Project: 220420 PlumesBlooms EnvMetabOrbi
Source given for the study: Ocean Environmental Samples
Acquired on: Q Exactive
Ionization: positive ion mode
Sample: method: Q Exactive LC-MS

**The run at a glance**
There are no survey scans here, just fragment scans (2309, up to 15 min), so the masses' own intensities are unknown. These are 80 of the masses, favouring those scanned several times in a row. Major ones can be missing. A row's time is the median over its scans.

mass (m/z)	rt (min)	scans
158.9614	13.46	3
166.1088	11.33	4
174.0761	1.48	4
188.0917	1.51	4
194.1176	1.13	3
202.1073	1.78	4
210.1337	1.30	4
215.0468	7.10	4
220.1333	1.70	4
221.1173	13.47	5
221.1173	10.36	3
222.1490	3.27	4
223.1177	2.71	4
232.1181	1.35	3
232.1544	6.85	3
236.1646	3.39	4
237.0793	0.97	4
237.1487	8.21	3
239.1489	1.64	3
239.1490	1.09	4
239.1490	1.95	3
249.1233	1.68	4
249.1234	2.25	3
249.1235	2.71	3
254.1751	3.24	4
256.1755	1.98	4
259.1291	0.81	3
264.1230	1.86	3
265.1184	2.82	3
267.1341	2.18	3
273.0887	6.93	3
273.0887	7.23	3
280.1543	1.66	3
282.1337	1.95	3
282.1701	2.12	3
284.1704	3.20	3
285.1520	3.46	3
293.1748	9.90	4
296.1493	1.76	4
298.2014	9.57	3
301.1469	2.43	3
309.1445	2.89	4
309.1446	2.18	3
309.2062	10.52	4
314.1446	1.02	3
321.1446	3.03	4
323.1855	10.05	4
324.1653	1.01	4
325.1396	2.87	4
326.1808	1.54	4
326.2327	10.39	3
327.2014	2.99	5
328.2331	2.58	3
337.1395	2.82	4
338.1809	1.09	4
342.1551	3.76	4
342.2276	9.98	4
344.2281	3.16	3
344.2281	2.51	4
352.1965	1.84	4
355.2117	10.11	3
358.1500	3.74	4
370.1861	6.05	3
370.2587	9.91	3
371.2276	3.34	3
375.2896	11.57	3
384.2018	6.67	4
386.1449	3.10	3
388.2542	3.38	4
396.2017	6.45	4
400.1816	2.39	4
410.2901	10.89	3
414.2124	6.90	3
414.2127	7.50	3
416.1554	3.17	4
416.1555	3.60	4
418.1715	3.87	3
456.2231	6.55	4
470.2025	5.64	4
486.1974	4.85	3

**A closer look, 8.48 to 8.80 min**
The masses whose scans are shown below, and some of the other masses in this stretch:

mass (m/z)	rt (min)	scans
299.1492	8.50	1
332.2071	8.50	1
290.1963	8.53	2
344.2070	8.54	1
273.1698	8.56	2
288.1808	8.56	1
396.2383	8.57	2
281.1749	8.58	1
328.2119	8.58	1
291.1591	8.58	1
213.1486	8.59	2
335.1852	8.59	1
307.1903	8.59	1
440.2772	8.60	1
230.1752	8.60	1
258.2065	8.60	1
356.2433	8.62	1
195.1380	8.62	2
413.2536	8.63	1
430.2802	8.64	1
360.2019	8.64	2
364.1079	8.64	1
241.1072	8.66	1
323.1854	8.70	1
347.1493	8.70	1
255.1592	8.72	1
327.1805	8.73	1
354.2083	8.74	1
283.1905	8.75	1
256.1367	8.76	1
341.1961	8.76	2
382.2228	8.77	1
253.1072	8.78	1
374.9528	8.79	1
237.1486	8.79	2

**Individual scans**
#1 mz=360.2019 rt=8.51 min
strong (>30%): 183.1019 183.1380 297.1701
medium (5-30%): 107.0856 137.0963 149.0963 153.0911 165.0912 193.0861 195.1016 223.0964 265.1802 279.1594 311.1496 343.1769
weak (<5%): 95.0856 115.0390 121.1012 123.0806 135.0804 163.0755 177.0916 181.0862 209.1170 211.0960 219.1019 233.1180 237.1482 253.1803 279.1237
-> Tentative composition C17H30NO7+. Estimated probability 0.88.
Peaks:
95.0856 C7H11+
107.0856 C8H11+
115.0390 C5H7O3+
121.1012 C9H13+
123.0806 C8H11O+
135.0804 C9H11O+
137.0963 C9H13O+
149.0963 C10H13O+
153.0911 C9H13O2+
163.0755 C10H11O2+
165.0912 C10H13O2+
177.0916 C11H13O2+
181.0862 C10H13O3+
183.1019 C10H15O3+
183.1380 C11H19O2+
193.0861 C11H13O3+
195.1016 C11H15O3+
209.1170 C12H17O3+
211.0960 C11H15O4+
233.1180 C14H17O3+
237.1482 C14H21O3+
253.1803 C15H25O3+
265.1802 C16H25O3+ loss of CH5NO4
279.1237 C15H19O5+
279.1594 C16H23O4+
297.1701 C16H25O5+ loss of CH5NO2
311.1496 C16H23O6+

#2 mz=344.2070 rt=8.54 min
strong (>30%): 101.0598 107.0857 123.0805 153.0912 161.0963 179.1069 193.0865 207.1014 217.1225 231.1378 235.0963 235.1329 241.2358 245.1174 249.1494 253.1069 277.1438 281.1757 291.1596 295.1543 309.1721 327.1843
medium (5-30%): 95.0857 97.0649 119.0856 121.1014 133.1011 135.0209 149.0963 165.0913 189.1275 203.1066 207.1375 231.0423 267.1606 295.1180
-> Ion C17H30NO6+, likely [M+NH4]+ of C17H26O6; structure open. This scan alone may not settle the call. Estimated probability 0.92.
Peaks:
95.0857 C7H11+
97.0649 C6H9O+
101.0598 C5H9O2+
107.0857 C8H11+
119.0856 C9H11+
121.1014 C9H13+
123.0805 C8H11O+
133.1011 C10H13+
149.0963 C10H13O+
153.0912 C9H13O2+
161.0963 C11H13O+
165.0913 C10H13O2+
179.1069 C11H15O2+
189.1275 C13H17O+
207.1375 C13H19O2+
217.1225 C14H17O2+
231.1378 C15H19O2+
235.1329 C14H19O3+
245.1174 C15H17O3+
249.1494 C15H21O3+
277.1438 C16H21O4+
281.1757 C16H25O4+ loss of CH5NO2
291.1596 C17H23O4+ loss of 2 H2O + NH3
295.1543 C16H23O5+

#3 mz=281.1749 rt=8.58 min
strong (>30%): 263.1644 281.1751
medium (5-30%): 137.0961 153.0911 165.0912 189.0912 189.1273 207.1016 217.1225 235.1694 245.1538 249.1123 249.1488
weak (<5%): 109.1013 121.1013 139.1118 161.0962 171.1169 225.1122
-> Ion formula C16H25O4+; adduct and structure open. Estimated probability 1.00.
Peaks:
109.1013 C8H13+
121.1013 C9H13+
137.0961 C9H13O+
139.1118 C9H15O+
153.0911 C9H13O2+
161.0962 C11H13O+
165.0912 C10H13O2+
171.1169 C13H15+
189.1273 C13H17O+ loss of C3H8O3
207.1016 C12H15O3+ loss of C4H10O
217.1225 C14H17O2+
225.1122 C12H17O4+ loss of C4H8
235.1694 C15H23O2+ loss of CH2O2
245.1538 C16H21O2+ loss of 2 H2O
249.1488 C15H21O3+ loss of CH4O
263.1644 C16H23O3+ loss of H2O
281.1751 C16H25O4+ (precursor)

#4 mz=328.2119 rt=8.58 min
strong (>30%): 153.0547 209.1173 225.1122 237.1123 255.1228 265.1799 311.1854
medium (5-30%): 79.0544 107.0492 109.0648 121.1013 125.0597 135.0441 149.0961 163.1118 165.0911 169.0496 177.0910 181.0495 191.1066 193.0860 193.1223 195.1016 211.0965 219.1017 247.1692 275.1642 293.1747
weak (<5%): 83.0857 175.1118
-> Ion C17H30NO5+, likely [M+NH4]+ of C17H26O5; structure open. Estimated probability 0.98.
Peaks:
79.0544 C6H7+
83.0857 C6H11+
107.0492 C7H7O+
109.0648 C7H9O+
121.1013 C9H13+
125.0597 C7H9O2+
135.0441 C8H7O2+
149.0961 C10H13O+
153.0547 C8H9O3+
163.1118 C11H15O+
165.0911 C10H13O2+
169.0496 C8H9O4+
175.1118 C12H15O+
177.0910 C11H13O2+
193.1223 C12H17O2+
195.1016 C11H15O3+
209.1173 C12H17O3+
211.0965 C11H15O4+
225.1122 C12H17O4+
247.1692 C16H23O2+
255.1228 C13H19O5+ loss of C4H11N
265.1799 C16H25O3+ loss of CH5NO2
275.1642 C17H23O3+ loss of 2 H2O + NH3
293.1747 C17H25O4+ loss of H2O + NH3
311.1854 C17H27O5+ loss of NH3

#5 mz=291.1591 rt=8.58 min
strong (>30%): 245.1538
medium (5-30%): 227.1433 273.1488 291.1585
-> Ion formula C17H23O4+; adduct and structure open. Estimated probability 0.99.
Peaks:
227.1433 C16H19O+ loss of CH2O2 + H2O
245.1538 C16H21O2+ loss of CH2O2
273.1488 C17H21O3+ loss of H2O
291.1585 C17H23O4+ (precursor)

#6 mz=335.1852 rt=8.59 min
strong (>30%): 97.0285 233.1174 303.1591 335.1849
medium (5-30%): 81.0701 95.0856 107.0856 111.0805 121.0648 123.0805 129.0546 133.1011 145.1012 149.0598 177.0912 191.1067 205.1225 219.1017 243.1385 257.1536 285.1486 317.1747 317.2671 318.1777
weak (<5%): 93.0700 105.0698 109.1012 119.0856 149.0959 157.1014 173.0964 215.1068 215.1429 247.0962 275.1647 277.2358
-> Ion formula C19H27O5+; adduct and structure open. Estimated probability 1.00.
Peaks:
81.0701 C6H9+
93.0700 C7H9+
95.0856 C7H11+
97.0285 C5H5O2+
105.0698 C8H9+
107.0856 C8H11+
109.1012 C8H13+
111.0805 C7H11O+
119.0856 C9H11+
121.0648 C8H9O+
123.0805 C8H11O+
129.0546 C6H9O3+
133.1011 C10H13+
145.1012 C11H13+
149.0598 C9H9O2+
149.0959 C10H13O+
157.1014 C12H13+
173.0964 C12H13O+
177.0912 C11H13O2+
191.1067 C12H15O2+
205.1225 C13H17O2+
215.1068 C14H15O2+
215.1429 C15H19O+
219.1017 C13H15O3+
233.1174 C14H17O3+
243.1385 C16H19O2+ loss of C3H8O3
247.0962 C14H15O4+ loss of C5H12O
257.1536 C17H21O2+ loss of C2H6O3
275.1647 C17H23O3+ loss of C2H4O2
285.1486 C18H21O3+
303.1591 C18H23O4+ loss of CH4O
317.1747 C19H25O4+ loss of H2O
335.1849 C19H27O5+ (precursor)

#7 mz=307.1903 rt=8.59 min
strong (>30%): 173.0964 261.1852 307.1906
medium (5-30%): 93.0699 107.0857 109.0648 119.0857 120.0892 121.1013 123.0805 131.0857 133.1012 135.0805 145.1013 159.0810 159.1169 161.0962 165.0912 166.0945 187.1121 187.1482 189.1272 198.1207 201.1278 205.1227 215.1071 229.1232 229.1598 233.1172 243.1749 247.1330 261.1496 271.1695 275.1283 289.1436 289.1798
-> Ion formula C18H27O4+; adduct and structure open. Estimated probability 0.99.
Peaks:
93.0699 C7H9+
107.0857 C8H11+
109.0648 C7H9O+
119.0857 C9H11+
121.1013 C9H13+
123.0805 C8H11O+
131.0857 C10H11+
133.1012 C10H13+
135.0805 C9H11O+
145.1013 C11H13+
159.0810 C11H11O+
159.1169 C12H15+
161.0962 C11H13O+
165.0912 C10H13O2+
173.0964 C12H13O+
187.1121 C13H15O+
187.1482 C14H19+
189.1272 C13H17O+
201.1278 C14H17O+
205.1227 C13H17O2+
229.1232 C15H17O2+
229.1598 C16H21O+ loss of C2H6O3
233.1172 C14H17O3+ loss of C4H10O
243.1749 C17H23O+ loss of CH2O2 + H2O
247.1330 C15H19O3+ loss of C3H8O
261.1496 C16H21O3+ loss of C2H6O
261.1852 C17H25O2+ loss of CH2O2
271.1695 C18H23O2+ loss of 2 H2O
289.1798 C18H25O3+ loss of H2O
307.1906 C18H27O4+ (precursor)

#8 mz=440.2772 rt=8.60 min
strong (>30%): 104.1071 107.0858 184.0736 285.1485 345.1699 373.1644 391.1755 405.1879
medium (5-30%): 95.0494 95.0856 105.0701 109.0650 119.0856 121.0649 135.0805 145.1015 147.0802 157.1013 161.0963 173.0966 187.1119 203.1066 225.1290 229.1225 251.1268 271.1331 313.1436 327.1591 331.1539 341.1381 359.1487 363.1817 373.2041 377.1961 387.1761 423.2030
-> Lipid: LPC 12:0 (C20H42NO7P, [M+H]+).
Peaks:
95.0494 C6H7O+
95.0856 C7H11+
104.1071 C5H14NO+
105.0701 C8H9+
107.0858 C8H11+
109.0650 C7H9O+
119.0856 C9H11+
121.0649 C8H9O+
135.0805 C9H11O+
145.1015 C11H13+
147.0802 C10H11O+
157.1013 C12H13+
161.0963 C11H13O+
173.0966 C12H13O+
184.0736 C5H15NO4P+
187.1119 C13H15O+
203.1066 C13H15O2+
229.1225 C15H17O2+

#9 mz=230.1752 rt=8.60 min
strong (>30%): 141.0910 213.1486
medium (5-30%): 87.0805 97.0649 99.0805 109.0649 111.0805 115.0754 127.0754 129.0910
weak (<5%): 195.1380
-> Ion formula C12H24NO3+; adduct and structure open. Estimated probability 1.00.
Peaks:
87.0805 C5H11O+
97.0649 C6H9O+
99.0805 C6H11O+
109.0649 C7H9O+
111.0805 C7H11O+
115.0754 C6H11O2+
127.0754 C7H11O2+
129.0910 C7H13O2+
141.0910 C8H13O2+ loss of C4H11NO
195.1380 C12H19O2+ loss of H2O + NH3
213.1486 C12H21O3+ loss of NH3

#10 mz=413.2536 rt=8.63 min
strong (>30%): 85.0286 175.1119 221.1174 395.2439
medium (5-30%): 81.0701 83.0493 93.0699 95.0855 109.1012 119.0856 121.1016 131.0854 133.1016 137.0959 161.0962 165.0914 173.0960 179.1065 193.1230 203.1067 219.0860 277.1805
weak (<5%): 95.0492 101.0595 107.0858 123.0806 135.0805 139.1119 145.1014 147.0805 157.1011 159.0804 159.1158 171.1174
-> Tentative composition C22H37O7+. Estimated probability 0.80.
Peaks:
81.0701 C6H9+
83.0493 C5H7O+
85.0286 C4H5O2+
93.0699 C7H9+
95.0492 C6H7O+
95.0855 C7H11+
101.0595 C5H9O2+
107.0858 C8H11+
109.1012 C8H13+
119.0856 C9H11+
121.1016 C9H13+
123.0806 C8H11O+
131.0854 C10H11+
133.1016 C10H13+
135.0805 C9H11O+
137.0959 C9H13O+
139.1119 C9H15O+
145.1014 C11H13+
147.0805 C10H11O+
157.1011 C12H13+
159.0804 C11H11O+
161.0962 C11H13O+
165.0914 C10H13O2+
171.1174 C13H15+
173.0960 C12H13O+
175.1119 C12H15O+
179.1065 C11H15O2+
193.1230 C12H17O2+
203.1067 C13H15O2+
219.0860 C9H15O6+
221.1174 C13H17O3+
277.1805 C17H25O3+
395.2439 C22H35O6+ loss of H2O

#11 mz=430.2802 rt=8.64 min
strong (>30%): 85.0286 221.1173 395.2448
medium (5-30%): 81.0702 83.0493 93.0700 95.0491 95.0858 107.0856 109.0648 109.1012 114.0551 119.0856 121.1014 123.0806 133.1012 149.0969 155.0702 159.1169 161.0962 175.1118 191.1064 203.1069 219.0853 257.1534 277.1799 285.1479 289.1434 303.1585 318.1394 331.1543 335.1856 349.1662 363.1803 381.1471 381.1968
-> Ion formula C22H40NO7+; adduct and structure open. Estimated probability 0.91.
Peaks:
81.0702 C6H9+
83.0493 C5H7O+
85.0286 C4H5O2+
93.0700 C7H9+
95.0491 C6H7O+
95.0858 C7H11+
107.0856 C8H11+
109.0648 C7H9O+
109.1012 C8H13+
119.0856 C9H11+
121.1014 C9H13+
123.0806 C8H11O+
133.1012 C10H13+
149.0969 C10H13O+
155.0702 C8H11O3+
159.1169 C12H15+
161.0962 C11H13O+
175.1118 C12H15O+
191.1064 C12H15O2+
203.1069 C13H15O2+
221.1173 C13H17O3+
335.1856 C19H27O5+

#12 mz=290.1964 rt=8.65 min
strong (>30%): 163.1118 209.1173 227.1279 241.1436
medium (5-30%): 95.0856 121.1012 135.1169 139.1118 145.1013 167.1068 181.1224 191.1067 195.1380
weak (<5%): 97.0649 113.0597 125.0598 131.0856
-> Ion C14H28NO5+, likely [M+NH4]+ of C14H24O5; structure open. Estimated probability 0.99.
Peaks:
95.0856 C7H11+
97.0649 C6H9O+
113.0597 C6H9O2+
121.1012 C9H13+
125.0598 C7H9O2+
131.0856 C10H11+
135.1169 C10H15+
139.1118 C9H15O+
145.1013 C11H13+
163.1118 C11H15O+
181.1224 C11H17O2+
191.1067 C12H15O2+
195.1380 C12H19O2+
209.1173 C12H17O3+
227.1279 C12H19O4+
241.1436 C13H21O4+

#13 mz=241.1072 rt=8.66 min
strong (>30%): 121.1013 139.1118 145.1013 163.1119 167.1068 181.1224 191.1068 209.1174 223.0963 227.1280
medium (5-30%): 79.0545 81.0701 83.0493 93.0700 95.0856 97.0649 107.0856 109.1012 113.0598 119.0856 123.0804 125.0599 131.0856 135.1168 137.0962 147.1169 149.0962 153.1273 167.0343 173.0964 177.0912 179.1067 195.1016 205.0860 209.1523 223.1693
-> Ion C12H17O5+, likely [M+H]+ of C12H16O5; structure open. Estimated probability 0.84.
Peaks:
79.0545 C6H7+
81.0701 C6H9+
83.0493 C5H7O+
93.0700 C7H9+
95.0856 C7H11+
97.0649 C6H9O+
107.0856 C8H11+
109.1012 C8H13+
113.0598 C6H9O2+
119.0856 C9H11+
121.1013 C9H13+
123.0804 C8H11O+
125.0599 C7H9O2+
131.0856 C10H11+
135.1168 C10H15+
137.0962 C9H13O+
139.1118 C9H15O+
145.1013 C11H13+ loss of CH4O5
149.0962 C10H13O+ loss of C2H4O4
153.1273 C10H17O+ loss of C2O4
163.1119 C11H15O+ loss of CH2O4
167.0343 C8H7O4+ loss of C4H10O
167.1068 C10H15O2+ loss of C2H2O3
177.0912 C11H13O2+ loss of CH2O2 + H2O
179.1067 C11H15O2+ loss of CH2O3
195.1016 C11H15O3+ loss of CH2O2
205.0860 C12H13O3+ loss of 2 H2O
223.0963 C12H15O4+ loss of H2O
Possible structures for C12H16O5 [M+H]+ (probability):
CMPF, CCCc1oc(CCC(=O)O)c(C(=O)O)c1C (0.16)
(4-Hexyl-2,5-dioxo-2,5-dihydro-3-furanyl)acetic acid, CCCCCCC1=C(CC(=O)O)C(=O)OC1=O (0.05)
other (0.79)

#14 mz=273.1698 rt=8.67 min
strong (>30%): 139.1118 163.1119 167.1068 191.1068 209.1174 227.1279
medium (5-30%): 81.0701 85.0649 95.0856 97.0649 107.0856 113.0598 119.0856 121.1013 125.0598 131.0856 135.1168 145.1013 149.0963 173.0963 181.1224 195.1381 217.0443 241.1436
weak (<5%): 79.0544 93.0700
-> Comes out with scan 12, and the two masses fit one molecule, C14H24O5, as [M+NH4]+ there and [M+H]+ here. That would make the ion C14H25O5+.
Peaks:
79.0544 C6H7+
81.0701 C6H9+
85.0649 C5H9O+
93.0700 C7H9+
95.0856 C7H11+
97.0649 C6H9O+
107.0856 C8H11+
113.0598 C6H9O2+
119.0856 C9H11+
121.1013 C9H13+
125.0598 C7H9O2+
131.0856 C10H11+
135.1168 C10H15+
139.1118 C9H15O+
145.1013 C11H13+
149.0963 C10H13O+
163.1119 C11H15O+
167.1068 C10H15O2+
173.0963 C12H13O+
181.1224 C11H17O2+ loss of C3H8O3
191.1068 C12H15O2+
195.1381 C12H19O2+ loss of C2H6O3
209.1174 C12H17O3+
227.1279 C12H19O4+ loss of C2H6O
241.1436 C13H21O4+ loss of CH4O

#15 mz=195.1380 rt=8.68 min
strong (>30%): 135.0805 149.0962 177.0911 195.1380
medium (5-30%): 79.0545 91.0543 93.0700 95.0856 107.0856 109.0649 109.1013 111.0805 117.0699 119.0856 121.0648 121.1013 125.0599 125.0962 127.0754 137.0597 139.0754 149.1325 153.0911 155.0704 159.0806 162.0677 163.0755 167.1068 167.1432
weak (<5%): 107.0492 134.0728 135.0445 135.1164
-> Ion formula C12H19O2+; adduct and structure open. Estimated probability 1.00.
Peaks:
79.0545 C6H7+
91.0543 C7H7+
93.0700 C7H9+
95.0856 C7H11+
107.0492 C7H7O+ loss of C5H12O
107.0856 C8H11+ loss of C4H8O2
109.0649 C7H9O+ loss of C5H10O
109.1013 C8H13+ loss of C4H6O2
111.0805 C7H11O+ loss of C5H8O
117.0699 C9H9+
119.0856 C9H11+ loss of C3H8O2
121.0648 C8H9O+ loss of C4H10O
121.1013 C9H13+ loss of C3H6O2
125.0599 C7H9O2+ loss of C5H10
125.0962 C8H13O+ loss of C4H6O
127.0754 C7H11O2+ loss of C5H8
135.0805 C9H11O+ loss of C3H8O
135.1164 C10H15+ loss of C2H4O2
137.0597 C8H9O2+ loss of C4H10
139.0754 C8H11O2+ loss of C4H8
149.0962 C10H13O+ loss of C2H6O
149.1325 C11H17+ loss of CH2O2
153.0911 C9H13O2+ loss of C3H6
167.1068 C10H15O2+ loss of C2H4
167.1432 C11H19O+ loss of CO
195.1380 C12H19O2+ (precursor)

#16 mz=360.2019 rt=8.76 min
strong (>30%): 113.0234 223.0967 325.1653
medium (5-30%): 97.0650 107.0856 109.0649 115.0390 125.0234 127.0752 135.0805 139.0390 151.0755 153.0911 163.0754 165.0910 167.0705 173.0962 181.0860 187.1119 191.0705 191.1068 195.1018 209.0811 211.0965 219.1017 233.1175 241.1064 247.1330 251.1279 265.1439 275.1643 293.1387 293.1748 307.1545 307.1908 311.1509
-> Ion C17H30NO7+, likely [M+NH4]+ of C17H26O7; structure open. Estimated probability 0.96.
Peaks:
97.0650 C6H9O+
107.0856 C8H11+
109.0649 C7H9O+
113.0234 C5H5O3+
115.0390 C5H7O3+
125.0234 C6H5O3+
127.0752 C7H11O2+
135.0805 C9H11O+
139.0390 C7H7O3+
151.0755 C9H11O2+
153.0911 C9H13O2+
163.0754 C10H11O2+
165.0910 C10H13O2+
167.0705 C9H11O3+
173.0962 C12H13O+
181.0860 C10H13O3+
187.1119 C13H15O+
191.0705 C11H11O3+
191.1068 C12H15O2+
195.1018 C11H15O3+
211.0965 C11H15O4+
233.1175 C14H17O3+
241.1064 C12H17O5+
247.1330 C15H19O3+
251.1279 C14H19O4+
265.1439 C15H21O4+
293.1387 C16H21O5+
307.1545 C17H23O5+ loss of 2 H2O + NH3
325.1653 C17H25O6+ loss of H2O + NH3

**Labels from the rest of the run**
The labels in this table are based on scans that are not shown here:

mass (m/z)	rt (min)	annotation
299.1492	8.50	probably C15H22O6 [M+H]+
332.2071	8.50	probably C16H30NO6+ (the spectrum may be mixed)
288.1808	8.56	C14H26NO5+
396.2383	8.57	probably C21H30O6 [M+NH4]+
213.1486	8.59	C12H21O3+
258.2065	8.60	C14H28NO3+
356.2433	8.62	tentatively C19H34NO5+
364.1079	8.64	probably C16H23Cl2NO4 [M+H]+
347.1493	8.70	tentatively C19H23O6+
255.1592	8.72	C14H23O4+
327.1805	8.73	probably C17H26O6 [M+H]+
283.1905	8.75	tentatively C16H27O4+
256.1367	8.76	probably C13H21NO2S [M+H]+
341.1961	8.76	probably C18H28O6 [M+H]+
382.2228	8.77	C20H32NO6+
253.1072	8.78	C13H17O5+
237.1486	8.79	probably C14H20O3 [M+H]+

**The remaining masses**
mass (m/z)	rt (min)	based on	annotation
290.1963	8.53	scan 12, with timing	probably [M+NH4]+ of the molecule that gives 273.1698 (C14H24O5)
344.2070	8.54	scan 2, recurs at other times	probably C17H26O6 [M+NH4]+ (perhaps background, or a peak's tail)
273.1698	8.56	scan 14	probably C14H24O5 [M+H]+
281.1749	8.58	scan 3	C16H25O4+
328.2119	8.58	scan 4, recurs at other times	probably C17H26O5 [M+NH4]+ (perhaps background, or a peak's tail)
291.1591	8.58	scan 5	C17H23O4+
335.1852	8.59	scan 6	C19H27O5+
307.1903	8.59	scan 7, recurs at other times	C18H27O4+ (perhaps background, or a peak's tail)
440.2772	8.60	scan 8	LPC 12:0, C20H42NO7P [M+H]+
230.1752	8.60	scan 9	C12H24NO3+
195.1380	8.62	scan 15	C12H19O2+
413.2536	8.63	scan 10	tentatively C22H37O7+
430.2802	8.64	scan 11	C22H40NO7+
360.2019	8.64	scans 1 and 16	probably C17H26O7 [M+NH4]+
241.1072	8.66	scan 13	probably C12H16O5 [M+H]+
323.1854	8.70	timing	probably [M+H-H2O]+ of the molecule that gives 341.1961 (C18H28O6)
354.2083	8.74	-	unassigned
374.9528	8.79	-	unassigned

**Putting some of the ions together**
- At 8.56 min, 2 masses probably come from one molecule, C14H24O5: 273.1698 [M+H]+ and 290.1963 [M+NH4]+.
- At 8.76 min, 2 masses probably come from one molecule, C18H28O6: 341.1961 [M+H]+ and 323.1854 [M+H-H2O]+.